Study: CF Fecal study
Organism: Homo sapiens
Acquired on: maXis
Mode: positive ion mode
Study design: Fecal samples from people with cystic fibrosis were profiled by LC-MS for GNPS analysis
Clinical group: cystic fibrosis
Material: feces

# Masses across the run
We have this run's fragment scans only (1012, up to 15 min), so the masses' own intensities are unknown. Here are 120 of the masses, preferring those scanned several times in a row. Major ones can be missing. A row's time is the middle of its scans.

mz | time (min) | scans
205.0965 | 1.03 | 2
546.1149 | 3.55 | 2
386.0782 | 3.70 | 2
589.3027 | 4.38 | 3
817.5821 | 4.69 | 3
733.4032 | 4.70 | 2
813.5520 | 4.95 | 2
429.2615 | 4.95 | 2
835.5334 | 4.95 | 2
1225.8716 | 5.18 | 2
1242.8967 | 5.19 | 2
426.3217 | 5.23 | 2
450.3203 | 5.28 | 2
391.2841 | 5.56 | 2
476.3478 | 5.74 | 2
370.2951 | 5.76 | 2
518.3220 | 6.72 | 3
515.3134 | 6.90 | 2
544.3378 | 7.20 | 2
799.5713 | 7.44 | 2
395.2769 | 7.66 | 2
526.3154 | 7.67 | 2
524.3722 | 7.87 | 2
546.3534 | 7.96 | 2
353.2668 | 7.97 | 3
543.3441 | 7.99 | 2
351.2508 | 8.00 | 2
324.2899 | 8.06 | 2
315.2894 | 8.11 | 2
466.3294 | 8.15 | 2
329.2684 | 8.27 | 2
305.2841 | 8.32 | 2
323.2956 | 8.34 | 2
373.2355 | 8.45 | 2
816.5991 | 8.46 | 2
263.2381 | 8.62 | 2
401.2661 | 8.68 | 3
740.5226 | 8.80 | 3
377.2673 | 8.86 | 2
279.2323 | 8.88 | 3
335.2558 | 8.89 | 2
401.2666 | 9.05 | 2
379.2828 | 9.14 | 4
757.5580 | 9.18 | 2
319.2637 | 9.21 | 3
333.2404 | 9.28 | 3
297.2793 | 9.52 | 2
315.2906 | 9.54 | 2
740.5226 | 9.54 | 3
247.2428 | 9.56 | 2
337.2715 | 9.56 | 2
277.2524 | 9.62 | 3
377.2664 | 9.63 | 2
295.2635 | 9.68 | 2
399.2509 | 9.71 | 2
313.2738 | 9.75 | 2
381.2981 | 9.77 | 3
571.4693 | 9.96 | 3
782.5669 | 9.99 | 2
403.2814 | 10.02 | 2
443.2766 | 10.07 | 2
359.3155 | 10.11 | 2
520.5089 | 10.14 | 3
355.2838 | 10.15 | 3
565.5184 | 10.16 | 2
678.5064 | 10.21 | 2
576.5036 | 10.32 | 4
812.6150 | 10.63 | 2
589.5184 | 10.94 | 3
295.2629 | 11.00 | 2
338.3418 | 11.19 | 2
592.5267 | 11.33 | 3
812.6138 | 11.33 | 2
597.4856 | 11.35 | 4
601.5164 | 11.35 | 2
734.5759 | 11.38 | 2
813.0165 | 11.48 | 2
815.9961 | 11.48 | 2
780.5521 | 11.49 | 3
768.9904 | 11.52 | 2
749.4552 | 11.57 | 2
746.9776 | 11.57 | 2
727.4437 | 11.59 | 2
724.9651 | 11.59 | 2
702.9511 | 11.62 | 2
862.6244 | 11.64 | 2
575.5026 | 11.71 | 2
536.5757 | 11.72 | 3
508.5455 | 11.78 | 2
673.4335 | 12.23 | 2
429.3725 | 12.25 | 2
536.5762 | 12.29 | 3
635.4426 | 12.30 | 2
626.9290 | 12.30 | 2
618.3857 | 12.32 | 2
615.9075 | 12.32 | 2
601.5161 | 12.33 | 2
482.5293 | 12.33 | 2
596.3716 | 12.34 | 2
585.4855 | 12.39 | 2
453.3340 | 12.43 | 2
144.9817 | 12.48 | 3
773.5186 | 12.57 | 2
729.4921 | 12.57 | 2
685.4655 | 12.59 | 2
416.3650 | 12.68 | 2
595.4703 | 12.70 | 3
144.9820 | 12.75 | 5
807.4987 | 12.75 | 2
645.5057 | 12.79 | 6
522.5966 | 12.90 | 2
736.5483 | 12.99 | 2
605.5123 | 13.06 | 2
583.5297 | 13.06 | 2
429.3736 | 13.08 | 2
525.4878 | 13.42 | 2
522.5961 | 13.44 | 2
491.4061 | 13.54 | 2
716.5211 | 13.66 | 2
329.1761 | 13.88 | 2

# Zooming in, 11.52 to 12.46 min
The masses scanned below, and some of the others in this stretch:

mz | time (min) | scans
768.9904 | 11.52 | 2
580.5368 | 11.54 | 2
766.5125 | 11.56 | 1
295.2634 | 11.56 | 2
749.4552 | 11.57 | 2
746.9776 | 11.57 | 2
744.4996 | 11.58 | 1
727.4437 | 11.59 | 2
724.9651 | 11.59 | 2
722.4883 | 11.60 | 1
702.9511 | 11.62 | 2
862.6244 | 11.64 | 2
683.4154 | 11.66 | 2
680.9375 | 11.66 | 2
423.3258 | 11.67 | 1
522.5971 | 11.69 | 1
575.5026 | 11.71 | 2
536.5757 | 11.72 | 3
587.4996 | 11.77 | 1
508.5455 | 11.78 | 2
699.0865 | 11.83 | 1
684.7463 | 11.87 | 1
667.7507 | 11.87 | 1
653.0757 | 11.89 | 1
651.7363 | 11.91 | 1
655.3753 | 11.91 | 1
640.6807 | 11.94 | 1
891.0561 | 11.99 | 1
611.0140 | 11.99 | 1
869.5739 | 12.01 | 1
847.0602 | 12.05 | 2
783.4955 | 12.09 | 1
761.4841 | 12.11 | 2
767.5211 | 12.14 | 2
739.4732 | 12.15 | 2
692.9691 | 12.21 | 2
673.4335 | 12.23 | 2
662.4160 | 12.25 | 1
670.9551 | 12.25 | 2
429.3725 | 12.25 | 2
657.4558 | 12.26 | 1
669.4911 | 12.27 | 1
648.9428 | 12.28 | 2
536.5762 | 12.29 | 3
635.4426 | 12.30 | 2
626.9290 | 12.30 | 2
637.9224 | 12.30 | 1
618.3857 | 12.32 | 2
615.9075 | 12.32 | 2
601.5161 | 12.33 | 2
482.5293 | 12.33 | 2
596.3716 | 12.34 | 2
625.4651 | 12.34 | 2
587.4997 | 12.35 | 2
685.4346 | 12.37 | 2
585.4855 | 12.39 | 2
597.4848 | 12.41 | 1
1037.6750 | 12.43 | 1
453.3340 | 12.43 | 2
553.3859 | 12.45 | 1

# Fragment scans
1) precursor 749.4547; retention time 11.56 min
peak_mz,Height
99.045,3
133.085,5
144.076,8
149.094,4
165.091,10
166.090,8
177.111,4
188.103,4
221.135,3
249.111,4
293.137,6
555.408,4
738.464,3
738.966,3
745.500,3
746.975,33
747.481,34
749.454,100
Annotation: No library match. Formula: undetermined. Fragments with one fitting formula: 144.076 C5H10N3O2+, 99.045 C5H7O2+.

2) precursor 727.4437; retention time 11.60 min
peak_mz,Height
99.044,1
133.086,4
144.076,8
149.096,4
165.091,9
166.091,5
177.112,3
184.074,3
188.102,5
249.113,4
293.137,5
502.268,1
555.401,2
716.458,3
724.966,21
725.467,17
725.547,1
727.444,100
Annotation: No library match. Formula: undetermined. Fragments with one fitting formula: 149.096 C10H13O+, 144.076 C5H10N3O2+, 133.086 C6H13O3+, 99.044 C5H7O2+. Often a marker: 133.086 (polyethylene glycol unit); isomers are possible.

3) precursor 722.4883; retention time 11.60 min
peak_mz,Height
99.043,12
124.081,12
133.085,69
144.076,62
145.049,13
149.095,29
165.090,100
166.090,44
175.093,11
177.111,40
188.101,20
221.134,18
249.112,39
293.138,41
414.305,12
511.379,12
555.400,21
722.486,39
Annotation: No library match. Formula: undetermined.

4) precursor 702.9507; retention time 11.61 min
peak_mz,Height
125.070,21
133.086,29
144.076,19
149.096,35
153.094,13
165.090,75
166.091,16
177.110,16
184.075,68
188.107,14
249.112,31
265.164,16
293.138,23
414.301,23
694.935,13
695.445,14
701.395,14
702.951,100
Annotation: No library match. Formula: undetermined. Fragments with one fitting formula: 149.096 C10H13O+, 144.076 C5H10N3O2+.

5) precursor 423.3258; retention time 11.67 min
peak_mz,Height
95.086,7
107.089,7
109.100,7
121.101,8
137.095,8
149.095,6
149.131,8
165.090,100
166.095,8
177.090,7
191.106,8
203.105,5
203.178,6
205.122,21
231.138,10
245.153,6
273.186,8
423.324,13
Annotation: Composition C29H43O2+; not identified further. Confidence 1.00. Likely class: Prenol lipids.

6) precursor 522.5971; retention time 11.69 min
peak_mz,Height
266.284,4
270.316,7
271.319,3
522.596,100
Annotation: Composition C36H76N+; not identified further. Confidence 0.99. Likely class: Organonitrogen compounds.

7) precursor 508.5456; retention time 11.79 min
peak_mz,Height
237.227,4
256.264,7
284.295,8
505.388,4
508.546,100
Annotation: Composition C34H70NO+; not identified further. Confidence 0.98.

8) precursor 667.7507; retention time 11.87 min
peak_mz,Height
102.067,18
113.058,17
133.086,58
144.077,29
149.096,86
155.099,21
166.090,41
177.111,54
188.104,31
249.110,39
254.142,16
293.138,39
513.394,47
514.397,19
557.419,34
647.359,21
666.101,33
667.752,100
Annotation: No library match. Formula: undetermined. Fragments with one fitting formula: 149.096 C10H13O+.

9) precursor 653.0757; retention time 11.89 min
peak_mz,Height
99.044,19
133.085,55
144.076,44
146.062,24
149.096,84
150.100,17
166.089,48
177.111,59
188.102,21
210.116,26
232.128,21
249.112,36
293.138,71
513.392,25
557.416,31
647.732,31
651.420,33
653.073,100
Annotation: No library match. Formula: undetermined. Fragments with one fitting formula: 149.096 C10H13O+, 144.076 C5H10N3O2+, 99.044 C5H7O2+.

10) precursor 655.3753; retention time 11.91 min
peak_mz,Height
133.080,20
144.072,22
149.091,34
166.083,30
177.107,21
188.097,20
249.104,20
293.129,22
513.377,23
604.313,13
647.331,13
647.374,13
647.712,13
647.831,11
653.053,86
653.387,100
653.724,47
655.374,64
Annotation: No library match. Formula: undetermined. Fragments with one fitting formula: 149.091 C5H13N2O3+.

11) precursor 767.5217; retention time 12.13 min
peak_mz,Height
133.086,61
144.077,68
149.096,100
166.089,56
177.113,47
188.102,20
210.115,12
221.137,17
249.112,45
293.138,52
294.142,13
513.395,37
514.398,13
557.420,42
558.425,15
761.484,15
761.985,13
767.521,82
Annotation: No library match. Formula: undetermined. Fragments with one fitting formula: 149.096 C10H13O+, 133.086 C6H13O3+. Often a marker: 133.086 (polyethylene glycol unit); isomers are possible.

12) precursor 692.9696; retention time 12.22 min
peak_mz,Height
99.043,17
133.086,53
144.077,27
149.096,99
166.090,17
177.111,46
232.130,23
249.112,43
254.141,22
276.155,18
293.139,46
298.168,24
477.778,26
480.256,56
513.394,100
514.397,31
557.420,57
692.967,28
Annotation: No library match. Formula: undetermined. Fragments with one fitting formula: 149.096 C10H13O+, 133.086 C6H13O3+. Often a marker: 133.086 (polyethylene glycol unit); isomers are possible.

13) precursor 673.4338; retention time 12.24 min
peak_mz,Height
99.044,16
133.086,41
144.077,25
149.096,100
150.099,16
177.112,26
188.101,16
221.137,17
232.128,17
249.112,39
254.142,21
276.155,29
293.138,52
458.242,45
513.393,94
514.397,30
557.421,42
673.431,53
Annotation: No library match. Formula: undetermined. Fragments with one fitting formula: 149.096 C10H13O+, 133.086 C6H13O3+. Often a marker: 133.086 (polyethylene glycol unit); isomers are possible.

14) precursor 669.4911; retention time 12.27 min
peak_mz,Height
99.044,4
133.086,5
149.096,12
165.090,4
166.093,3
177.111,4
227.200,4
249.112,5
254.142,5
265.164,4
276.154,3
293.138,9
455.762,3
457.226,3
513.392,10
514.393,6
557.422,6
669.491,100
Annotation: Likely formula C36H70O9 ([M+Na]+, ion C36H70NaO9+). Another ion of the same compound would help confirm this. Confidence 0.78.

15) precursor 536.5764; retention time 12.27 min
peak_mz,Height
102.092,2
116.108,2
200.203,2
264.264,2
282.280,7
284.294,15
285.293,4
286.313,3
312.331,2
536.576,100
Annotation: Composition C36H74NO+; not identified further. This scan alone may not settle the call. Confidence 0.94.
Ranked candidates for C36H73NO [M+H]+: N-octadecyloctadecanamide, CCCCCCCCCCCCCCCCCCNC(=O)CCCCCCCCCCCCCCCCC (0.34) | 16-methyl-N-(16-methylheptadecyl)heptadecanamide, CC(C)CCCCCCCCCCCCCCCNC(=O)CCCCCCCCCCCCCCC(C)C (0.13) | not listed (0.53)

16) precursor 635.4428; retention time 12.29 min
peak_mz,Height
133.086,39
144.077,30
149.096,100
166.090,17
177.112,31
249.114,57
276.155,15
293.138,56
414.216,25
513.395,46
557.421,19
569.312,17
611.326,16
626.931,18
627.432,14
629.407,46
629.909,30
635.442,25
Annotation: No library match. Formula: undetermined. Fragments with one fitting formula: 149.096 C10H13O+, 133.086 C6H13O3+. Often a marker: 133.086 (polyethylene glycol unit); isomers are possible.

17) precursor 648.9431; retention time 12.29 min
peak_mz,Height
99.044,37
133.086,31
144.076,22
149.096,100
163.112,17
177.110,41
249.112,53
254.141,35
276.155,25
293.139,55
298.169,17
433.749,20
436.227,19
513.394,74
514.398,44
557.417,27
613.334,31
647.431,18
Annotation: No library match. Formula: undetermined. Fragments with one fitting formula: 163.112 C11H15O+, 149.096 C10H13O+, 144.076 C5H10N3O2+.

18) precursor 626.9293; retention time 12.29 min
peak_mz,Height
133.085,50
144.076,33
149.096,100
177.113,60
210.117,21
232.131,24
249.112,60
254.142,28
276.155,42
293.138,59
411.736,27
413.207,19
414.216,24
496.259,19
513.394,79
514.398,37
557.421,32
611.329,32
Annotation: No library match. Formula: undetermined. Fragments with one fitting formula: 144.076 C5H10N3O2+.

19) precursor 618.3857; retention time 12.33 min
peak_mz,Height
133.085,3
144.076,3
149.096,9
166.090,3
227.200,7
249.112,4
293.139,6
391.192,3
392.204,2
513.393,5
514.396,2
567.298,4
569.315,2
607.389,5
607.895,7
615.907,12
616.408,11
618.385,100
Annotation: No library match. Formula: undetermined. Fragments with one fitting formula: 149.096 C10H13O+, 144.076 C5H10N3O2+.

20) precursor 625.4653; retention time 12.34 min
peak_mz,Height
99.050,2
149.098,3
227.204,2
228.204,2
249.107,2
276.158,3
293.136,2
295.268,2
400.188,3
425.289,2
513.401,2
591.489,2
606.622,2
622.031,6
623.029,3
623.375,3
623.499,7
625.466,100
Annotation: Composition C34H66NaO8+; not identified further. Another ion of the same compound would help confirm this.

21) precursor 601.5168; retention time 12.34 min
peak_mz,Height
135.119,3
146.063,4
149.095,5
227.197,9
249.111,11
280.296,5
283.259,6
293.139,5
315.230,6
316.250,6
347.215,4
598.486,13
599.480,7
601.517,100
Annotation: Composition C37H70NaO4+; not identified further. Another ion of the same compound would help confirm this.

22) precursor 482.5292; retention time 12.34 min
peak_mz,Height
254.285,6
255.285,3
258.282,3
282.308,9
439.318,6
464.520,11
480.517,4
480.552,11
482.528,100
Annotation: Tentative composition C32H68NO+. This spectrum alone may not be enough to confirm it.

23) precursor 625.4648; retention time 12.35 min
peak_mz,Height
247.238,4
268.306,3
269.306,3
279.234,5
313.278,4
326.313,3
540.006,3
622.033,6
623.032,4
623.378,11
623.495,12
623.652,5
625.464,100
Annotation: Composition C34H66NaO8+; not identified further. Another ion of the same compound would help confirm this.

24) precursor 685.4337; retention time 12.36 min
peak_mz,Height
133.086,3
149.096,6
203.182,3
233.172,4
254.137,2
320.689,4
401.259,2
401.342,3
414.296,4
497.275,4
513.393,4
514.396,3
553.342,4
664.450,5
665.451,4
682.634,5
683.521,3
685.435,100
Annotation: Tentative composition C42H63NaO4P+. Another ion of the same compound would help confirm this.

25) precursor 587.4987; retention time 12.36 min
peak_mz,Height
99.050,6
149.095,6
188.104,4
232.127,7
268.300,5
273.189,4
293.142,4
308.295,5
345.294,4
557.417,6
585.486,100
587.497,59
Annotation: Tentative composition C36H68NaO4+. This scan alone may not settle the call.

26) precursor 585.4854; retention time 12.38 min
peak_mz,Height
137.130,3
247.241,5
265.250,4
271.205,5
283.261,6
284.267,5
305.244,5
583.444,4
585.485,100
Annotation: [M+Na]+ of C36H66O4; a weak lead is [(Z)-octadec-9-enoyl] (Z)-octadec-9-eneperoxoate, CCCCCCCCC=CCCCCCCCC(=O)OOC(=O)CCCCCCCC=CCCCCCCCC or something close to it. Confidence 0.59.

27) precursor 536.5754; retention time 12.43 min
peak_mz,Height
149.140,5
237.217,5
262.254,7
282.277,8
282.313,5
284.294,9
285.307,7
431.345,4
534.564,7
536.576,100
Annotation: Likely formula C36H73NO ([M+H]+, ion C36H74NO+).

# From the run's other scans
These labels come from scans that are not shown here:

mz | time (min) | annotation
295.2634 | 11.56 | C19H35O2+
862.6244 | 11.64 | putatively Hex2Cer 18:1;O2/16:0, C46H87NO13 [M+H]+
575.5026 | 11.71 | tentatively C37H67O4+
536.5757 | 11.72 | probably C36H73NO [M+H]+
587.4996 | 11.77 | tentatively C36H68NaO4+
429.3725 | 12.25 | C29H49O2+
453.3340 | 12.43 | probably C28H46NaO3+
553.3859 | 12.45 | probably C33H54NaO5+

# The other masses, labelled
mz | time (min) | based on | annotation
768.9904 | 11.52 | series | likely a PEG-type polymer or detergent, in a series with steps of C2H4O
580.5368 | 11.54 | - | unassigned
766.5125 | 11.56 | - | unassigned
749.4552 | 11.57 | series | likely a PEG-type polymer or detergent, in a series with steps of C2H4O
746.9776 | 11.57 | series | likely a PEG-type polymer or detergent, in a series with steps of C2H4O
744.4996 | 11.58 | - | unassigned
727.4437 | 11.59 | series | likely a PEG-type polymer or detergent, in a series with steps of C2H4O
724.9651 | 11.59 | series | likely a PEG-type polymer or detergent, in a series with steps of C2H4O
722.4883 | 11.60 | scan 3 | unassigned
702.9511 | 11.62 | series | likely a PEG-type polymer or detergent, in a series with steps of C2H4O
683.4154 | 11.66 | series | likely a PEG-type polymer or detergent, in a series with steps of C2H4O
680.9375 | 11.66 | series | likely a PEG-type polymer or detergent, in a series with steps of C2H4O
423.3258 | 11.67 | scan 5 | C29H43O2+
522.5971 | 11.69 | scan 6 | C36H76N+
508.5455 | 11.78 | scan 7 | C34H70NO+
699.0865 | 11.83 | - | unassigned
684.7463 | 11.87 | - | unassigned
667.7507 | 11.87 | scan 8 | unassigned
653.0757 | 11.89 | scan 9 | unassigned
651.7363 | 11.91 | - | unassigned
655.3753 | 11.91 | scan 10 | unassigned
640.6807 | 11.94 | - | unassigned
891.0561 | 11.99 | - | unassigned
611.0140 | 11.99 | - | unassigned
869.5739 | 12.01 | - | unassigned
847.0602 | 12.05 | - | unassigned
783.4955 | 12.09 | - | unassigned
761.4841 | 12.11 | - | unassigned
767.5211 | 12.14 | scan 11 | unassigned
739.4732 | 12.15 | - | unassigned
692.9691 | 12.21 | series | likely a PEG-type polymer or detergent, in a series with steps of C2H4O
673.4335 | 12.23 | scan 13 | unassigned
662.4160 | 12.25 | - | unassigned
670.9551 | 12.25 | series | likely a PEG-type polymer or detergent, in a series with steps of C2H4O
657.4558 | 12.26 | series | likely a PEG-type polymer or detergent, in a series with steps of C2H4O
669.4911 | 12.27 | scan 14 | probably C36H70O9 [M+Na]+
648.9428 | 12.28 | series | likely a PEG-type polymer or detergent, in a series with steps of C2H4O
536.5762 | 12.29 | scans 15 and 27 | probably C36H73NO [M+H]+
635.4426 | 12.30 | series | likely a PEG-type polymer or detergent, in a series with steps of C2H4O
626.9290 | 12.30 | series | likely a PEG-type polymer or detergent, in a series with steps of C2H4O
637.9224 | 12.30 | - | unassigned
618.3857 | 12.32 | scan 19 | unassigned
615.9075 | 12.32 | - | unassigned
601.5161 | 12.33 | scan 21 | probably C37H70NaO4+
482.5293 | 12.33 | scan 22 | tentatively C32H68NO+
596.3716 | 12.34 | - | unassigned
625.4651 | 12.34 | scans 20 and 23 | probably C34H66NaO8+
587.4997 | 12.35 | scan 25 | tentatively C36H68NaO4+
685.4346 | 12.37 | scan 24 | tentatively C42H63NaO4P+
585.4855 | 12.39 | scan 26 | tentatively [(Z)-octadec-9-enoyl] (Z)-octadec-9-eneperoxoate or an isomer, C36H66O4 [M+Na]+, usually a lab contaminant
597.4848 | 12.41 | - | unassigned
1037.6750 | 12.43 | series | likely a PEG-type polymer or detergent, in a series with steps of C2H4O